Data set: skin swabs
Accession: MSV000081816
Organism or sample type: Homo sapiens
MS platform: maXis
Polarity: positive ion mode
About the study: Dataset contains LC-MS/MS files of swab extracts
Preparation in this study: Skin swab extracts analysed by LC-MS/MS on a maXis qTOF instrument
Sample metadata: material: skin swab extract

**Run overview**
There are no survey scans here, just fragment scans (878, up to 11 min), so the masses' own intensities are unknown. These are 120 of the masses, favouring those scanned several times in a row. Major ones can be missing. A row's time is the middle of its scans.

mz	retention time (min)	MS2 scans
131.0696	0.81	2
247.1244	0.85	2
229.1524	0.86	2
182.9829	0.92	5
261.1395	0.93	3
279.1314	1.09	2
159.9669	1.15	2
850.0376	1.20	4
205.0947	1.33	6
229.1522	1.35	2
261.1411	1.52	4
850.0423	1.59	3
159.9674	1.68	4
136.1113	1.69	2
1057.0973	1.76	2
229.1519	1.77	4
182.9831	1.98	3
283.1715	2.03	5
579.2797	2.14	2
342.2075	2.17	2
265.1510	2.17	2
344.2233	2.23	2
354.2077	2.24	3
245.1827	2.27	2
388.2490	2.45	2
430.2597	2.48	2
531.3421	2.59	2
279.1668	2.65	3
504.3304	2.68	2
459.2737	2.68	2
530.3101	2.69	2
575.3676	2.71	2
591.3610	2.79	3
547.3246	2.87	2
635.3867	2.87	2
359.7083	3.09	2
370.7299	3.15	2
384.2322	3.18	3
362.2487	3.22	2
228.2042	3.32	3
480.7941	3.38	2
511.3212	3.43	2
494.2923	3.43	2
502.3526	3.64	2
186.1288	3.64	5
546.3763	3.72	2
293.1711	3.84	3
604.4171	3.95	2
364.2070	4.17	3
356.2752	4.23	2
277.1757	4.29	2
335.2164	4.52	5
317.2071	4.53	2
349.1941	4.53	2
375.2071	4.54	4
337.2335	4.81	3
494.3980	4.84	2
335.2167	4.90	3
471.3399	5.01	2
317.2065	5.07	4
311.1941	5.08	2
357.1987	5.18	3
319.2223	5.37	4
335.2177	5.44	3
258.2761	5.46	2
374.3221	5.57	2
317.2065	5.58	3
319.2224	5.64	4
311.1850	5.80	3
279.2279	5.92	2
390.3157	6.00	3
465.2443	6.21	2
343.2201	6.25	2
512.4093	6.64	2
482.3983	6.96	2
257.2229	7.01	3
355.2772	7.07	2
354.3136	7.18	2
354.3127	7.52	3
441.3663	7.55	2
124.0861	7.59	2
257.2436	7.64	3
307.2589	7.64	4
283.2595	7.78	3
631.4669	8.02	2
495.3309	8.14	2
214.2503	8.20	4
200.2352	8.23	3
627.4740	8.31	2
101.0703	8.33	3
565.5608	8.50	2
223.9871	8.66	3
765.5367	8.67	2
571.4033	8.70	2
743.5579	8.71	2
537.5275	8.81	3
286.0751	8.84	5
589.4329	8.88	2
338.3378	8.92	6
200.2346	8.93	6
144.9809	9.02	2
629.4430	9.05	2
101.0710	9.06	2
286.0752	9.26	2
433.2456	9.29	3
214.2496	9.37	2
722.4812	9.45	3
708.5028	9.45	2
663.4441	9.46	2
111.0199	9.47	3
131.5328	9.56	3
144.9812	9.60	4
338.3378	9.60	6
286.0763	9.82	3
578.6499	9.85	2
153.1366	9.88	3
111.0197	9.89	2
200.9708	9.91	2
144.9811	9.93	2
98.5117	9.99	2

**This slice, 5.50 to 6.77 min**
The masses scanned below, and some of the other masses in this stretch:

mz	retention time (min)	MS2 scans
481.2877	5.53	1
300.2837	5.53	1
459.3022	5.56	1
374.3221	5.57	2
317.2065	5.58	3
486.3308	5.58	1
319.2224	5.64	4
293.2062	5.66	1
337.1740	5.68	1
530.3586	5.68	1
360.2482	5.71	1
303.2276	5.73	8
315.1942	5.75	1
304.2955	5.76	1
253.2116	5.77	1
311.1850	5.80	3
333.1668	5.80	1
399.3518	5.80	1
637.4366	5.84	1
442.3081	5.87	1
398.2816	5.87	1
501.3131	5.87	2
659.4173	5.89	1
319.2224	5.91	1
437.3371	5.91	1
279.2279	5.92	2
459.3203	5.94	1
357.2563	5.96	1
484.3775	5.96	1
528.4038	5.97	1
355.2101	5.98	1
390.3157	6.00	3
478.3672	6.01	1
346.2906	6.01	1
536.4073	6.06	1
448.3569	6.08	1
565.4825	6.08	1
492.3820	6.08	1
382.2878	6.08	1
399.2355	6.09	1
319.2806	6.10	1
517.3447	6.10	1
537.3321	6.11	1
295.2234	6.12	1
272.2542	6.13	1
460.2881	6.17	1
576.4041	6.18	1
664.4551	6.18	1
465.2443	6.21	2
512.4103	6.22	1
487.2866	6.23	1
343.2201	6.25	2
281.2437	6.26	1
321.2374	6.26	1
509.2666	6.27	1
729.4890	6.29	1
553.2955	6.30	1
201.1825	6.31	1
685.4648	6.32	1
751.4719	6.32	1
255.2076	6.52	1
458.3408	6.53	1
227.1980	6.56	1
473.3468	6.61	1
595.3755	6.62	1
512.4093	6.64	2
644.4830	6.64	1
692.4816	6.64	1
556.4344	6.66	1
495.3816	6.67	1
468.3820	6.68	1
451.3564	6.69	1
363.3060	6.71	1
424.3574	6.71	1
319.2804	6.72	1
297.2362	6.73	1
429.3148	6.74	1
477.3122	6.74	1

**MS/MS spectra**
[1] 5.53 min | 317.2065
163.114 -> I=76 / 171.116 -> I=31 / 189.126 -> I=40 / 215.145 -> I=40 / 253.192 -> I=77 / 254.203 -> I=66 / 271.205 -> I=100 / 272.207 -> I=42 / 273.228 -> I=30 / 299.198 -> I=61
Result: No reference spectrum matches. No confident formula. Mass differences fit H2O to 299.198, CH2O2 + H2O to 253.192.

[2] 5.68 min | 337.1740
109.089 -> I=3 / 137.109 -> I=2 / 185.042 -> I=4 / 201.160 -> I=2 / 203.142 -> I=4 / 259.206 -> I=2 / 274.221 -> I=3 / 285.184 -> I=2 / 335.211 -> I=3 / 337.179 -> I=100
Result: Best ion formula, uncertain: C20H26NaO3+. This ion alone may not settle the call.

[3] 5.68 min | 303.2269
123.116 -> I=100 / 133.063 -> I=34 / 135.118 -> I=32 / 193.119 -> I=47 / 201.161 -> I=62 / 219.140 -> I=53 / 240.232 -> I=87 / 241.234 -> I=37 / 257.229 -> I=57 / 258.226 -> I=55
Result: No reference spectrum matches. Candidate ion formulas, none certain: C15H31N2O4+, score 0.41.

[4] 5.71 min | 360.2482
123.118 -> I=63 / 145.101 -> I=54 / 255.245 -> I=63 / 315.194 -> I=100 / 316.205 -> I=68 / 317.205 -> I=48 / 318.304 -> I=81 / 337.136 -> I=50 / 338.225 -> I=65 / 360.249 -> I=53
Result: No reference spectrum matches. No confident formula. By mass alone: 123.118 C9H15+.

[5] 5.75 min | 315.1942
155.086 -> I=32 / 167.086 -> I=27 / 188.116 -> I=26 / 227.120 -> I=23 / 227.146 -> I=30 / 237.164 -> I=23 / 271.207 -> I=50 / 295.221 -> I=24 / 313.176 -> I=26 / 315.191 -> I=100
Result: Best ion formula, uncertain: C20H27O3+.

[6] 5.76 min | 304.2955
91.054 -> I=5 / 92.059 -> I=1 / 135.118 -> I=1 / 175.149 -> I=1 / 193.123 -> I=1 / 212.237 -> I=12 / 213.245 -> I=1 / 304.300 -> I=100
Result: [M]+ of C21H38N; a weak lead is Benzododecinium, CCCCCCCCCCCC[N+](C)(C)Cc1ccccc1 or something close to it. (p = 0.64).
Assigned peaks: 91.054: C7H7+; 135.118: C10H15+ (loss of C11H23N); 175.149: C13H19+ (loss of C8H19N); 212.237: C14H30N+ (loss of C7H8); 304.300: C21H38N+ precursor

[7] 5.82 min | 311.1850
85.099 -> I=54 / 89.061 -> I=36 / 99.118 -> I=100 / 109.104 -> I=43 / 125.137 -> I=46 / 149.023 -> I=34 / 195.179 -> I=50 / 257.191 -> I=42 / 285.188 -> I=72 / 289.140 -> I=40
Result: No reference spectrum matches. No confident formula. By mass alone: 99.118 C7H15+, 89.061 C4H9O2+, 85.099 C6H13+.

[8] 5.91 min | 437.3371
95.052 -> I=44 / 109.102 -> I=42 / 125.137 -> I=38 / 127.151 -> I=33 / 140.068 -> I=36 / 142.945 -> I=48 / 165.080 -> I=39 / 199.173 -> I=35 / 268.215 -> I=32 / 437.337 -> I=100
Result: Best ion formula, uncertain: C30H45O2+. This scan alone may not settle the call. Some main peaks are unassigned, so the spectrum may be mixed.

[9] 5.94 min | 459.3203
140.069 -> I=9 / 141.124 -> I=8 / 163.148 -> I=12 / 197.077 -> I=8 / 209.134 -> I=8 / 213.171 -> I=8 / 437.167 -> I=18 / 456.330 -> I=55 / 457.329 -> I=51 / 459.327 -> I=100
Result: Best ion formula, uncertain: C30H44NaO2+. This ion alone may not settle the call.

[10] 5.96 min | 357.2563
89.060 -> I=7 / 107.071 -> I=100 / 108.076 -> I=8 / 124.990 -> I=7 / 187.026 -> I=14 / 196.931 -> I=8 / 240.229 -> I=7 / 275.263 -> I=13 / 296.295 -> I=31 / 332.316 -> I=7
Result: Ion C18H38NaO5+, likely [M+Na]+ of C18H38O5; structure open. This ion alone may not settle the call. (p = 0.82).
Assigned peaks: 107.071: C4H11O3+

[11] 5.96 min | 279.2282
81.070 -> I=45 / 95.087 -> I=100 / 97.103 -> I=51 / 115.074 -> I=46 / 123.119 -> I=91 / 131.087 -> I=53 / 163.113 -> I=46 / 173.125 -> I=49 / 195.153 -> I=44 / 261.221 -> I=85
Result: Composition C18H31O2+; not identified further. This scan alone may not settle the call.

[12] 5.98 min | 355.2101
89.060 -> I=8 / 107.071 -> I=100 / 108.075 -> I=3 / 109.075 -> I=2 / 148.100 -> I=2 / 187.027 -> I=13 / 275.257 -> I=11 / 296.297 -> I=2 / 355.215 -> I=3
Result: Likely 2-(2-dodecoxyethoxy)ethyl hydrogen sulfate, CCCCCCCCCCCCOCCOCCOS(=O)(=O)O or a close isomer (C16H34O6S, [M+H]+). (p = 0.75).
Assigned peaks: 89.060: C4H9O2+; 107.071: C4H11O3+; 187.027: C4H11O6S+ (loss of C12H24); 275.257: C16H35O3+ (loss of SO3); 355.215: C16H35O6S+ precursor

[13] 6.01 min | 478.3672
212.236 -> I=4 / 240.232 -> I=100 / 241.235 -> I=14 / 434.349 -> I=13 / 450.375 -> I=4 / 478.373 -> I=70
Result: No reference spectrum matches. Candidate ion formulas, none certain: C32H48NO2+, score 0.74. Top candidate: [M+H]+ of C32H47NO2.

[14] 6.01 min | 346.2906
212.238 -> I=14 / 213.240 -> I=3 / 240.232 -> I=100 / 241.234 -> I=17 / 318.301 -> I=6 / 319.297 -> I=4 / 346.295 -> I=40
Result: Best ion formula, uncertain: C19H40NO4+. (p = 0.68).
Assigned peaks: 212.238: C14H30N+ (loss of C5H10O4); 240.232: C15H30NO+ (loss of C4H10O3); 318.301: C18H40NO3+ (loss of CO); 346.295: C19H40NO4+ precursor

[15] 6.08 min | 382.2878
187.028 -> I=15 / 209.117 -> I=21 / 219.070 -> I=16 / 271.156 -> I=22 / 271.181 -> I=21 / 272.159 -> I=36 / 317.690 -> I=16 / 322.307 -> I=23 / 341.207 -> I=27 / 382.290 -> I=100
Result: Best ion formula, uncertain: C20H41NNaO4+. This ion alone may not settle the call.

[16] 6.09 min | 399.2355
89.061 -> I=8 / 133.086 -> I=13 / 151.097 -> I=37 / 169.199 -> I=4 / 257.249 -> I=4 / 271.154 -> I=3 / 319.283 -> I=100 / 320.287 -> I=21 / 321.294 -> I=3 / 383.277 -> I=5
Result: [M+H]+ of C18H38O7S; a weak lead is 2-[2-(2-dodecoxyethoxy)ethoxy]ethyl hydrogen sulfate, CCCCCCCCCCCCOCCOCCOCCOS(=O)(=O)O or something close to it. (p = 0.56). Likely class: Organic sulfuric acids and derivatives.
Assigned peaks: 89.061: C4H9O2+; 133.086: C6H13O3+; 151.097: C6H15O4+; 319.283: C18H39O4+ (loss of SO3)

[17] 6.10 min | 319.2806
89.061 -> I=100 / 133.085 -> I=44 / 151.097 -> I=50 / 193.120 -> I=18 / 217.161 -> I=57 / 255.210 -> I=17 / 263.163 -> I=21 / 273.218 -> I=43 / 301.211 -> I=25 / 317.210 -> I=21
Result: Best ion formula, uncertain: C18H39O4+. This scan alone may not settle the call.

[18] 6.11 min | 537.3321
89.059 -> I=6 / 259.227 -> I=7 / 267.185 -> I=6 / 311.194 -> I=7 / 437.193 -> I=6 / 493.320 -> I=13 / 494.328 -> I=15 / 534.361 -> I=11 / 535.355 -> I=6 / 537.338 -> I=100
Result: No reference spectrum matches. No confident formula. Mass differences fit HNCO to 494.328. By mass alone: 89.059 C4H9O2+.

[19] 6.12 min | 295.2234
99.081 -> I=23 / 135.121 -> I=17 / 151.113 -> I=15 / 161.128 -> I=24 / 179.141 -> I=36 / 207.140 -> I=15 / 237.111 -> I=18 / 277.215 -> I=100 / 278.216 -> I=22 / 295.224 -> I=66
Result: Composition C18H31O3+; not identified further. This scan alone may not settle the call. (p = 0.96).
Assigned peaks: 99.081: C6H11O+ (loss of C12H20O2); 151.113: C10H15O+ (loss of C8H16O2); 179.141: C12H19O+ (loss of C6H12O2); 207.140: C13H19O2+ (loss of C5H12O); 277.215: C18H29O2+ (loss of H2O); 295.224: C18H31O3+ precursor

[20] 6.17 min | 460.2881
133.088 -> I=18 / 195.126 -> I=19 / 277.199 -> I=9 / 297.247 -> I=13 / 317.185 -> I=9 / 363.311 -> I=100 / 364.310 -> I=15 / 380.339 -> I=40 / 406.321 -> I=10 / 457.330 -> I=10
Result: [M+NH4]+ of C20H42O8S; a weak lead is CCCCCCCCCCCCOCCOCCOCCOCCOS(=O)(=O)O or something close to it. This scan alone may not settle the call. (p = 0.52).
Assigned peaks: 277.199: C14H29O5+; 363.311: C20H43O5+ (loss of H3NO3S)

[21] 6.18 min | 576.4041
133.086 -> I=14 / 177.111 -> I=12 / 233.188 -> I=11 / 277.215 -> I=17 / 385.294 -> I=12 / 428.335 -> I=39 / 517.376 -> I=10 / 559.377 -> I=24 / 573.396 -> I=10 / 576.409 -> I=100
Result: Best ion formula, uncertain: C30H58NO9+. This spectrum alone may not be enough to confirm it. (p = 0.61).
Assigned peaks: 133.086: C6H13O3+; 177.111: C8H17O4+; 233.188: C16H25O+; 277.215: C18H29O2+; 385.294: C22H41O5+ (loss of C8H17NO4); 428.335: C24H46NO5+ (loss of C6H12O4); 517.376: C28H53O8+ (loss of C2H5NO); 559.377: C30H55O9+ (loss of NH3); 576.409: C30H58NO9+ precursor

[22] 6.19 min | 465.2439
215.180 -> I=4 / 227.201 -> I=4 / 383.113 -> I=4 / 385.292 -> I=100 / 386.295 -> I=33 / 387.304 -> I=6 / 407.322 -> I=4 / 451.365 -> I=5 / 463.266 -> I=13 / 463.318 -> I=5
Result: Appears at about the same time as scan 20, and the two masses fit one molecule, C20H42O8S, as [M+NH4]+ there and [M+Na]+ here. [M+Na]+ of C20H42O8S; a weak lead is CCCCCCCCCCCCOCCOCCOCCOCCOS(=O)(=O)O or something close to it. This scan alone may not settle the call. (p = 0.54).
Assigned peaks: 215.180: C16H23+; 227.201: C14H27O2+; 385.292: C20H42NaO5+ (loss of SO3)

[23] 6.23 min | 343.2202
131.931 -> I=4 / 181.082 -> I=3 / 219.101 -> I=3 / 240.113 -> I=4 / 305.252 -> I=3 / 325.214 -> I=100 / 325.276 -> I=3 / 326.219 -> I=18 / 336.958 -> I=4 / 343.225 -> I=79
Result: Best ion formula, uncertain: C20H32NaO3+. This scan alone may not settle the call. (p = 0.75).
Assigned peaks: 325.214: C20H30NaO2+ (loss of H2O); 343.225: C20H32NaO3+ precursor

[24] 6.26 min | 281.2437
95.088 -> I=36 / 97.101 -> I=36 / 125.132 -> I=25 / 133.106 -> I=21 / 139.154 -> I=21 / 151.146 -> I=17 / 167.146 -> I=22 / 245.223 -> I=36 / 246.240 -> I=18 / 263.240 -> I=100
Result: Composition C18H33O2+; not identified further. This scan alone may not settle the call. Some main peaks are unassigned, so the spectrum may be mixed.

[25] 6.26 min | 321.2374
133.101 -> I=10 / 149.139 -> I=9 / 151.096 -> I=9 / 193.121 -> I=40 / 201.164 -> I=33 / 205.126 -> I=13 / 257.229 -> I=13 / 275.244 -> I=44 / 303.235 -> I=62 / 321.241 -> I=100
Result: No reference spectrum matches. No confident formula. By mass alone: 149.139 C5H17N4O+.

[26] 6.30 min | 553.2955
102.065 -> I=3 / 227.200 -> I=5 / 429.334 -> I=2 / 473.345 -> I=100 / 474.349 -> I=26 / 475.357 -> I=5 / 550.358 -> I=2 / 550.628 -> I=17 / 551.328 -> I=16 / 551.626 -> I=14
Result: [M+Na]+ of C24H50O10S; a weak lead is CCCCCCCCCCCCOCCOCCOCCOCCOCCOCCOS(=O)(=O)O or something close to it. This ion alone may not settle the call. (p = 0.51).
Assigned peaks: 227.200: C14H27O2+; 473.345: C24H50NaO7+ (loss of SO3)

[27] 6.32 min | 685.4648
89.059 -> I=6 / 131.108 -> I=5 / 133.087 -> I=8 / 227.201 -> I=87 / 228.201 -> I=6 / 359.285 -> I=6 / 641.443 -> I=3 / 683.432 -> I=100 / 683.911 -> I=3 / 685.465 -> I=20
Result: Best ion formula, uncertain: C34H69O13+. This scan alone may not settle the call.

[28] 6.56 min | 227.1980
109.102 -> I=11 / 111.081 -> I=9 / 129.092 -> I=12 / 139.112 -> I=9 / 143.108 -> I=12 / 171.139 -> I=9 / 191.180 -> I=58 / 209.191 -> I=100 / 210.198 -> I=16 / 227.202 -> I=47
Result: [M+H]+ of C14H26O2; a weak lead is delta-Tetradecalactone, CCCCCCCCCC1CCCC(=O)O1 or something close to it. (p = 0.51).
Assigned peaks: 109.102: C8H13+ (loss of C6H14O2); 111.081: C7H11O+ (loss of C7H16O); 129.092: C7H13O2+ (loss of C7H14); 139.112: C9H15O+ (loss of C5H12O); 143.108: C8H15O2+ (loss of C6H12); 171.139: C10H19O2+ (loss of C4H8); 191.180: C14H23+ (loss of 2 H2O); 209.191: C14H25O+ (loss of H2O); 227.202: C14H27O2+ precursor
Structure candidates for C14H26O2 [M+H]+, most likely first: delta-Tetradecalactone, CCCCCCCCCC1CCCC(=O)O1, p=36%; gamma-Tetradecalactone, CCCCCCCCCCC1CCC(=O)O1, p=7%; 8-heptyloxocan-2-one, CCCCCCCC1CCCCCC(=O)O1, p=4%; other, p=53%

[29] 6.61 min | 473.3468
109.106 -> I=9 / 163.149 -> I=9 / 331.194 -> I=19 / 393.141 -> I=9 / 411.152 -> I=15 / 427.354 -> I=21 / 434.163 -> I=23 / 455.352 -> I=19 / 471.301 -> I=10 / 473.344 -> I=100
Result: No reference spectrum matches. No confident formula. By mass alone: 163.149 C12H19+.

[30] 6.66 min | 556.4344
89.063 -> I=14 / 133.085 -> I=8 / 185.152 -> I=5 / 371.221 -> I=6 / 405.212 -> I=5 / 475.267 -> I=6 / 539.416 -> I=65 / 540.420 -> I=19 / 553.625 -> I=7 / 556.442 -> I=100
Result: [M+NH4]+ of C28H58O9; a weak lead is Octaethylene glycol monododecyl ether, CCCCCCCCCCCCOCCOCCOCCOCCOCCOCCOCCOCCO or something close to it. This scan alone may not settle the call. (p = 0.51).
Assigned peaks: 133.085: C6H13O3+; 185.152: C11H21O2+; 539.416: C28H59O9+ (loss of NH3); 556.442: C28H62NO9+ precursor
Structure candidates for C28H58O9 [M+NH4]+, most likely first: Octaethylene glycol monododecyl ether, CCCCCCCCCCCCOCCOCCOCCOCCOCCOCCOCCOCCO, p=37%; other, p=63%

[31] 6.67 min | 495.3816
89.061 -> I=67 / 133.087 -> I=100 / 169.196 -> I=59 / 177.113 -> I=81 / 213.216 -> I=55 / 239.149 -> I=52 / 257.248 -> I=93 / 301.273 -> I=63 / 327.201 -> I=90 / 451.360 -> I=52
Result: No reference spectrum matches. No confident formula. By mass alone: 169.196 C12H25+, 89.061 C4H9O2+.

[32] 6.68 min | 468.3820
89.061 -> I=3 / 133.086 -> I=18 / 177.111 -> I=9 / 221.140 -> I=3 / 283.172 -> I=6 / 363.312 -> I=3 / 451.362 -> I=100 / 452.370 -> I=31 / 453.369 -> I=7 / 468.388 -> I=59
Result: [M+NH4]+ of C24H50O7; a weak lead is Hexaethylene glycol monododecyl ether, CCCCCCCCCCCCOCCOCCOCCOCCOCCOCCO or something close to it. (p = 0.51). Likely class: Organooxygen compounds.
Assigned peaks: 283.172: C12H27O7+ (loss of C12H27N); 451.362: C24H51O7+ (loss of NH3); 468.388: C24H54NO7+ precursor
Structure candidates for C24H50O7 [M+NH4]+, most likely first: Hexaethylene glycol monododecyl ether, CCCCCCCCCCCCOCCOCCOCCOCCOCCOCCO, p=48%; other, p=52%

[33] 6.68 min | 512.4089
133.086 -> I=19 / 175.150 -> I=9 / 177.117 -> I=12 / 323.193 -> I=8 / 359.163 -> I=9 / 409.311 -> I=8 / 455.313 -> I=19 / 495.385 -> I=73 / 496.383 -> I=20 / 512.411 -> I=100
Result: Best ion formula, uncertain: C26H58NO8+. (p = 0.88). Likely class: Organooxygen compounds. This scan alone may not settle the call.
Assigned peaks: 133.086: C6H13O3+; 409.311: C21H45O7+ (loss of C5H13NO); 495.385: C26H55O8+ (loss of NH3); 496.383: C25H54NO8+ (loss of CH4); 512.411: C26H58NO8+ precursor

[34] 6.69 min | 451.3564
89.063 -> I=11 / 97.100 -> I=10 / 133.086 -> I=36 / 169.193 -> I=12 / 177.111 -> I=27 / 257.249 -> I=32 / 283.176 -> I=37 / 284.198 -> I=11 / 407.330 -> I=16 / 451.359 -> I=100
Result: Comes out with scan 32, and together they fit one molecule, C24H50O7, as [M+NH4]+ there and [M+H]+ here. From this scan alone: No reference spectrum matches. No confident formula. By mass alone: 169.193 C12H25+, 97.100 C7H13+.

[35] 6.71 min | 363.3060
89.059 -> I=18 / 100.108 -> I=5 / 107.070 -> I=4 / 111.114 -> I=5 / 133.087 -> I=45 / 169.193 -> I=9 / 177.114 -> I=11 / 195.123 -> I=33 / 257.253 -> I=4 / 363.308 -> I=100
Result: [M+H]+ of C20H42O5; a weak lead is 3,6,9,12-Tetraoxatetracosan-1-ol, CCCCCCCCCCCCOCCOCCOCCOCCO or something close to it. This scan alone may not settle the call. (p = 0.52).
Assigned peaks: 107.070: C4H11O3+; 169.193: C12H25+ (loss of C8H18O5); 195.123: C8H19O5+ (loss of C12H24); 363.308: C20H43O5+ precursor

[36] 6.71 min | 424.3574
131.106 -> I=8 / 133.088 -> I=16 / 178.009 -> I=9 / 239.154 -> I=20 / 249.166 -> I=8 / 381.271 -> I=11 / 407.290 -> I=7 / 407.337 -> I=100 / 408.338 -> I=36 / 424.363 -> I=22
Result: Best ion formula, uncertain: C22H50NO6+. This ion alone may not settle the call. (p = 0.53).
Assigned peaks: 131.106: C7H15O2+; 407.337: C22H47O6+ (loss of NH3); 424.363: C22H50NO6+ precursor

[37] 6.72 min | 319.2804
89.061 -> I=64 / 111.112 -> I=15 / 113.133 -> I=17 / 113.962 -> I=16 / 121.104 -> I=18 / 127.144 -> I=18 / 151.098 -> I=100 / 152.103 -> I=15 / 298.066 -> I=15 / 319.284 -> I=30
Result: Composition C18H39O4+; not identified further. This scan alone may not settle the call.

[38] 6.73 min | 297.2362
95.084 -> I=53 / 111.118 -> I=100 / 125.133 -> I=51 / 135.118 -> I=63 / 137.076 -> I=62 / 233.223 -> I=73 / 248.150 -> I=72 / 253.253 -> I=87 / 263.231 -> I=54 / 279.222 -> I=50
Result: Best ion formula, uncertain: C16H34NaO3+. This ion alone may not settle the call.

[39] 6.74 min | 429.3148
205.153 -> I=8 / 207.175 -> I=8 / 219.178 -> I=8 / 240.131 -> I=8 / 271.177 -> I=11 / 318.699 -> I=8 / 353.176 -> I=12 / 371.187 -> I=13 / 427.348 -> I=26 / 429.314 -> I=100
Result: Best ion formula, uncertain: C22H46NaO6+. This ion alone may not settle the call.

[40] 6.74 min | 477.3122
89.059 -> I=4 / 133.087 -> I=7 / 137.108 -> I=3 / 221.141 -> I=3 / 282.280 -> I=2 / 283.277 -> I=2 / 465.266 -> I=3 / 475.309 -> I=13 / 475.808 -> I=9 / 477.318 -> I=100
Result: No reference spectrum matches. No confident formula. By mass alone: 137.108 C8H13N2+, 89.059 C4H9O2+.

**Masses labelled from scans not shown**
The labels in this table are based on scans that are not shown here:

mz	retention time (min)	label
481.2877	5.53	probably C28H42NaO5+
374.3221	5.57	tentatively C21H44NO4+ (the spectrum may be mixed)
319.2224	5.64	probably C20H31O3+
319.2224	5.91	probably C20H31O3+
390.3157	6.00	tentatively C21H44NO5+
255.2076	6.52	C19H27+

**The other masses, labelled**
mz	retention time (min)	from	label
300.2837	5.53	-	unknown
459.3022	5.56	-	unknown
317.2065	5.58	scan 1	unknown
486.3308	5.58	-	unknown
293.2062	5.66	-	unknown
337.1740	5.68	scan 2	tentatively C20H26NaO3+
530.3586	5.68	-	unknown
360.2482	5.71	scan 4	unknown
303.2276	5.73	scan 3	unknown
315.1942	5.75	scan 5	tentatively C20H27O3+
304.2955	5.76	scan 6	tentatively Benzododecinium or an isomer, C21H38N [M]+, usually a lab contaminant
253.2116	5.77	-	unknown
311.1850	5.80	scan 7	unknown
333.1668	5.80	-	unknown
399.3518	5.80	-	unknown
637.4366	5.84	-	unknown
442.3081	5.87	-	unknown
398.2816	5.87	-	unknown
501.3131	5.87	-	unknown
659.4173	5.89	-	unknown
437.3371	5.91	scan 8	tentatively C30H45O2+ (the spectrum may be mixed)
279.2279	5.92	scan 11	probably C18H31O2+
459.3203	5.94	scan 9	tentatively C30H44NaO2+
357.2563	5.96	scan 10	probably C18H38O5 [M+Na]+
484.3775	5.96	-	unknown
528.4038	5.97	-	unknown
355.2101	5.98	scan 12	likely 2-(2-dodecoxyethoxy)ethyl hydrogen sulfate or an isomer, C16H34O6S [M+H]+, usually a lab contaminant
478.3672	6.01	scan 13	unknown
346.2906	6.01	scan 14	tentatively C19H40NO4+
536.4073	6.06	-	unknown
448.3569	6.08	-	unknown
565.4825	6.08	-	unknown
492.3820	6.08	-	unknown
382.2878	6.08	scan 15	tentatively C20H41NNaO4+
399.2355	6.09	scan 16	tentatively 2-[2-(2-dodecoxyethoxy)ethoxy]ethyl hydrogen sulfate or an isomer, C18H38O7S [M+H]+, usually a lab contaminant
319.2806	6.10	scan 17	tentatively C18H39O4+
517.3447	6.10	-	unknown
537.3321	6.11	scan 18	unknown
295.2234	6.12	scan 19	probably C18H31O3+
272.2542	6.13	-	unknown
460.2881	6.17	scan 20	tentatively CCCCCCCCCCCCOCCOCCOCCOCCOS(=O)(=O)O or an isomer, C20H42O8S [M+NH4]+, usually a lab contaminant
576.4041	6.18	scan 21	tentatively C30H58NO9+
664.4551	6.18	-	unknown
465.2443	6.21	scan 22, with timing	probably [M+Na]+ of the molecule that gives 460.2881 (tentatively CCCCCCCCCCCCOCCOCCOCCOCCOS(=O)(=O)O or an isomer), usually a lab contaminant
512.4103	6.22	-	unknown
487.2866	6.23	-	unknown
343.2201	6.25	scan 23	tentatively C20H32NaO3+
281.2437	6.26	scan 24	probably C18H33O2+ (the spectrum may be mixed)
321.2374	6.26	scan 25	unknown
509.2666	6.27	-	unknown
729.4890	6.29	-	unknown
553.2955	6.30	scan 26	tentatively CCCCCCCCCCCCOCCOCCOCCOCCOCCOCCOS(=O)(=O)O or an isomer, C24H50O10S [M+Na]+, usually a lab contaminant
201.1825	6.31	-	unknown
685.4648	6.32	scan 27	tentatively C34H69O13+
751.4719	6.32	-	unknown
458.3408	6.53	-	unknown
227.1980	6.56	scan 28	tentatively delta-Tetradecalactone or an isomer, C14H26O2 [M+H]+
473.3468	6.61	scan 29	unknown
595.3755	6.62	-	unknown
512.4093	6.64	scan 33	tentatively C26H58NO8+
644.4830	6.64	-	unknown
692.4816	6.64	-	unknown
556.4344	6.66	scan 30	tentatively Octaethylene glycol monododecyl ether or an isomer, C28H58O9 [M+NH4]+, usually a lab contaminant
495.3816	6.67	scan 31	unknown
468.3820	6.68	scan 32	tentatively Hexaethylene glycol monododecyl ether or an isomer, C24H50O7 [M+NH4]+, usually a lab contaminant
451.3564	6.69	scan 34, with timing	probably [M+H]+ of the molecule that gives 468.3820 (tentatively Hexaethylene glycol monododecyl ether or an isomer), usually a lab contaminant
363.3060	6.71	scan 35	tentatively 3,6,9,12-Tetraoxatetracosan-1-ol or an isomer, C20H42O5 [M+H]+, usually a lab contaminant
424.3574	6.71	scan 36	tentatively C22H50NO6+
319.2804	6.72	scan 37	probably C18H39O4+
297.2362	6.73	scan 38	tentatively C16H34NaO3+
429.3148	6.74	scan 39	tentatively C22H46NaO6+
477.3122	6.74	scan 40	unknown

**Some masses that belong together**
- At 6.17 min, 2 masses probably come from one molecule, tentatively CCCCCCCCCCCCOCCOCCOCCOCCOS(=O)(=O)O or an isomer (C20H42O8S), usually a lab contaminant: 460.2881 [M+NH4]+ and 465.2443 [M+Na]+.
- At 6.68 min, 2 masses probably come from one molecule, tentatively Hexaethylene glycol monododecyl ether or an isomer (C24H50O7), usually a lab contaminant: 468.3820 [M+NH4]+ and 451.3564 [M+H]+.